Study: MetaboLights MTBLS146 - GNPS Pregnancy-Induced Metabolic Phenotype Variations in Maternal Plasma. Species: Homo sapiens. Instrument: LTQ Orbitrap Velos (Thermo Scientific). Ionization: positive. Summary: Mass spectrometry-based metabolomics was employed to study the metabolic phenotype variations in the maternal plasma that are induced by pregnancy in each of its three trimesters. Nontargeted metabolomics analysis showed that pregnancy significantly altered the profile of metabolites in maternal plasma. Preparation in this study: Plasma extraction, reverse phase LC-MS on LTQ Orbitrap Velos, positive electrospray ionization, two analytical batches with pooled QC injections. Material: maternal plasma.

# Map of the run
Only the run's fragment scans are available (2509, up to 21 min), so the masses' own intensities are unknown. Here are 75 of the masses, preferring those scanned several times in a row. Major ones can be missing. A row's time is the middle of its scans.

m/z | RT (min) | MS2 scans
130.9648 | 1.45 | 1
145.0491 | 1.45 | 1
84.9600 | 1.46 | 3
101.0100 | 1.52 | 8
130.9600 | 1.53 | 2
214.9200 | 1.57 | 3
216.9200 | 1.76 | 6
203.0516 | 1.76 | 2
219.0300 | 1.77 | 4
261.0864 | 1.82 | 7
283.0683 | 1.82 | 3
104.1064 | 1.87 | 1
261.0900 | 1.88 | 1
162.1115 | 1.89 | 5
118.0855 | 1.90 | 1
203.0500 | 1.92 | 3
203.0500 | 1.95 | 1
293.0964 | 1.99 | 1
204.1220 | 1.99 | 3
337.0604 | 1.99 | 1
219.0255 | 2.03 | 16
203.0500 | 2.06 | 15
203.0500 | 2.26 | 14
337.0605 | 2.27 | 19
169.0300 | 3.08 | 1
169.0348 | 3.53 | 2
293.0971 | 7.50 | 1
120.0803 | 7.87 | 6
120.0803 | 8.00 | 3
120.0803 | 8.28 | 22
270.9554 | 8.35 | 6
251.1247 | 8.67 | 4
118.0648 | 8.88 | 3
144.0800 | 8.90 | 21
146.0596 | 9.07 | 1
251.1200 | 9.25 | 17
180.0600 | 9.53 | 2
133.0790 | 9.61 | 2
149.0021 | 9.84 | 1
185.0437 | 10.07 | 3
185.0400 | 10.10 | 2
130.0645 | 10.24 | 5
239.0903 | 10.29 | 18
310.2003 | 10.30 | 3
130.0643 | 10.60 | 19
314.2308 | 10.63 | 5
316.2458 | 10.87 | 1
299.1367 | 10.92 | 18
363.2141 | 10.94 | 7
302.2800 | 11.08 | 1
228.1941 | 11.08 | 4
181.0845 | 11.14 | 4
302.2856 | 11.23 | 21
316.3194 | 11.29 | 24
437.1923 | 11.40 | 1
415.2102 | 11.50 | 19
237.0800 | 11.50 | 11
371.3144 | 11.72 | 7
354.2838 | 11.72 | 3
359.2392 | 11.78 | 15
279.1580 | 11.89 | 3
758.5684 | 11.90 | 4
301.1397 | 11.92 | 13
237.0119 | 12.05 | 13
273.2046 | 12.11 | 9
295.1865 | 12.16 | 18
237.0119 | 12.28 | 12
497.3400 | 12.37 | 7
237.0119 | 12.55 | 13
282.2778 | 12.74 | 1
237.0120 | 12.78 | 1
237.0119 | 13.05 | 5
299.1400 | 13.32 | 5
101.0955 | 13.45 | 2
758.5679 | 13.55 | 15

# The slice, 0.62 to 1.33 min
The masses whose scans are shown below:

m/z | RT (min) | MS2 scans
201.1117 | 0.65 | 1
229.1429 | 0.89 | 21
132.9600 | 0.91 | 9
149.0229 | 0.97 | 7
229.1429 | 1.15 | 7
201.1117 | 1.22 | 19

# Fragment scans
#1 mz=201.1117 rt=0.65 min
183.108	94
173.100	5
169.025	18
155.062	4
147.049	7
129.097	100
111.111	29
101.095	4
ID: Best ion formula, uncertain: C10H17O4+. This scan alone may not settle the call. Much of the strong signal is not assigned to this ion.

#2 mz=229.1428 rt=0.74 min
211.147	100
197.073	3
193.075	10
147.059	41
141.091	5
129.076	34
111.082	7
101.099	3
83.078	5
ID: Best ion formula, uncertain: C12H21O4+. This scan alone may not settle the call. Much of the strong signal is not assigned to this ion.

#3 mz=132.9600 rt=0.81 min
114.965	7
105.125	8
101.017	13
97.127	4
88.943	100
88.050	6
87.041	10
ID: Reads as inorganic or metal-containing ion. This scan alone may not settle the call.

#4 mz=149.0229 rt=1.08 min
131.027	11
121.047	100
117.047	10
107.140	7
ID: Best ion formula, uncertain: C8H5O3+. This scan alone may not settle the call. Much of the strong signal is not assigned to this ion.

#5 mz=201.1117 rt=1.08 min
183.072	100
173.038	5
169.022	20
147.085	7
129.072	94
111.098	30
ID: Best ion formula, uncertain: C10H17O4+. This scan alone may not settle the call. Much of the strong signal is not assigned to this ion.

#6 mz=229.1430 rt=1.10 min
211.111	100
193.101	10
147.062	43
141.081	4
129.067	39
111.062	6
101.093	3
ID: Composition C12H21O4+; not identified further. This scan alone may not settle the call. Much of the strong signal is not assigned to this ion.

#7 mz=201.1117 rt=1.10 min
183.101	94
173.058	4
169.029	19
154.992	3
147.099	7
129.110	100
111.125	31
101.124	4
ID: Best ion formula, uncertain: C10H17O4+. This scan alone may not settle the call. Much of the strong signal is not assigned to this ion.

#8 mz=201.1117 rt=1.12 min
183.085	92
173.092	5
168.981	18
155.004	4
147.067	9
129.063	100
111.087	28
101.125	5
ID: Best ion formula, uncertain: C10H17O4+. This scan alone may not settle the call. Much of the strong signal is not assigned to this ion.

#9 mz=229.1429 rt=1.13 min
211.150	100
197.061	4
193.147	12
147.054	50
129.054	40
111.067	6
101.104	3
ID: Composition C12H21O4+; not identified further. This scan alone may not settle the call. Much of the strong signal is not assigned to this ion.

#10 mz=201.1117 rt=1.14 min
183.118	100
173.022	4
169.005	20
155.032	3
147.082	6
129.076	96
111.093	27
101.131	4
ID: Best ion formula, uncertain: C10H17O4+. This scan alone may not settle the call. Much of the strong signal is not assigned to this ion.

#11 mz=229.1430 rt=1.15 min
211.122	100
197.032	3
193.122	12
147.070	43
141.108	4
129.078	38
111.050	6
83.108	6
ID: Best ion formula, uncertain: C12H21O4+. This scan alone may not settle the call. Much of the strong signal is not assigned to this ion.

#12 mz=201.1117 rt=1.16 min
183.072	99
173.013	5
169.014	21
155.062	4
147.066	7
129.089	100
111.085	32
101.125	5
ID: Best ion formula, uncertain: C10H17O4+. This scan alone may not settle the call. Much of the strong signal is not assigned to this ion.

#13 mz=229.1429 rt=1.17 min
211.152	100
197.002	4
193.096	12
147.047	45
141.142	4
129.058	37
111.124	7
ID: Best ion formula, uncertain: C12H21O4+. This scan alone may not settle the call. Much of the strong signal is not assigned to this ion.

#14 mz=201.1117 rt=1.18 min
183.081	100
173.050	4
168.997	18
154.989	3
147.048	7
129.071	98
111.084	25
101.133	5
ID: Best ion formula, uncertain: C10H17O4+. This scan alone may not settle the call. Much of the strong signal is not assigned to this ion.

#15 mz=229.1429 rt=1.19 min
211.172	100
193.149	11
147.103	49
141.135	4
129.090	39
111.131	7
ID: Best ion formula, uncertain: C12H21O4+. This scan alone may not settle the call. Much of the strong signal is not assigned to this ion.

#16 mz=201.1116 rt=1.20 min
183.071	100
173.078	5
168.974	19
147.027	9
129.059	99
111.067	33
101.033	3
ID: Best ion formula, uncertain: C10H17O4+. This scan alone may not settle the call. Much of the strong signal is not assigned to this ion.

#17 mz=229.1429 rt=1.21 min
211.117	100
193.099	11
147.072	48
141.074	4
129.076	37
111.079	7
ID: Composition C12H21O4+; not identified further. This scan alone may not settle the call. Much of the strong signal is not assigned to this ion.

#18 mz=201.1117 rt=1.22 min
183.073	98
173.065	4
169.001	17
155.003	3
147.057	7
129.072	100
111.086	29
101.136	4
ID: Best ion formula, uncertain: C10H17O4+. This scan alone may not settle the call. Much of the strong signal is not assigned to this ion.

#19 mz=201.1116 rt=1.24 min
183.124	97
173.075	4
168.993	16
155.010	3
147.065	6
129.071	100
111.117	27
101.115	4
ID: Best ion formula, uncertain: C10H17O4+. This scan alone may not settle the call.
Peak formulas, by exact mass: 111.117 C8H15+ loss of C2H2O4; 129.071 C10H9+; 147.065 C6H11O4+ loss of C4H6

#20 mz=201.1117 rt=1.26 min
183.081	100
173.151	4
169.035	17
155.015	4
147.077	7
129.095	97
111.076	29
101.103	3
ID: Best ion formula, uncertain: C10H17O4+. This scan alone may not settle the call. Much of the strong signal is not assigned to this ion.

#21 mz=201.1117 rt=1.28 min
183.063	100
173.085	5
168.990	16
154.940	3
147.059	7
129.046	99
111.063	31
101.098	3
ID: Best ion formula, uncertain: C10H17O4+. This scan alone may not settle the call. Much of the strong signal is not assigned to this ion.

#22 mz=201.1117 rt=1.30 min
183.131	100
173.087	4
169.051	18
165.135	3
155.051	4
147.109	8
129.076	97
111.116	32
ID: Best ion formula, uncertain: C10H17O4+. This scan alone may not settle the call. Much of the strong signal is not assigned to this ion.

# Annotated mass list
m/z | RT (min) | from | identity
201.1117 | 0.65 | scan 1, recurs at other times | tentatively C10H17O4+ (the spectrum may be mixed) (perhaps background, or a peak's tail)
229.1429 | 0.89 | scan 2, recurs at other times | tentatively C12H21O4+ (the spectrum may be mixed) (perhaps background, or a peak's tail)
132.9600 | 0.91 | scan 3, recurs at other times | probably an inorganic or metal-containing ion (perhaps background, or a peak's tail)
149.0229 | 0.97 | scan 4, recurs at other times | tentatively C8H5O3+ (the spectrum may be mixed) (perhaps background, or a peak's tail)
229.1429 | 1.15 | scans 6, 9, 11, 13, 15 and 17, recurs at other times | probably C12H21O4+ (the spectrum may be mixed) (perhaps background, or a peak's tail)
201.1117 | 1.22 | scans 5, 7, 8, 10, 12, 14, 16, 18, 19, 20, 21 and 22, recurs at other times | tentatively C10H17O4+ (the spectrum may be mixed) (perhaps background, or a peak's tail)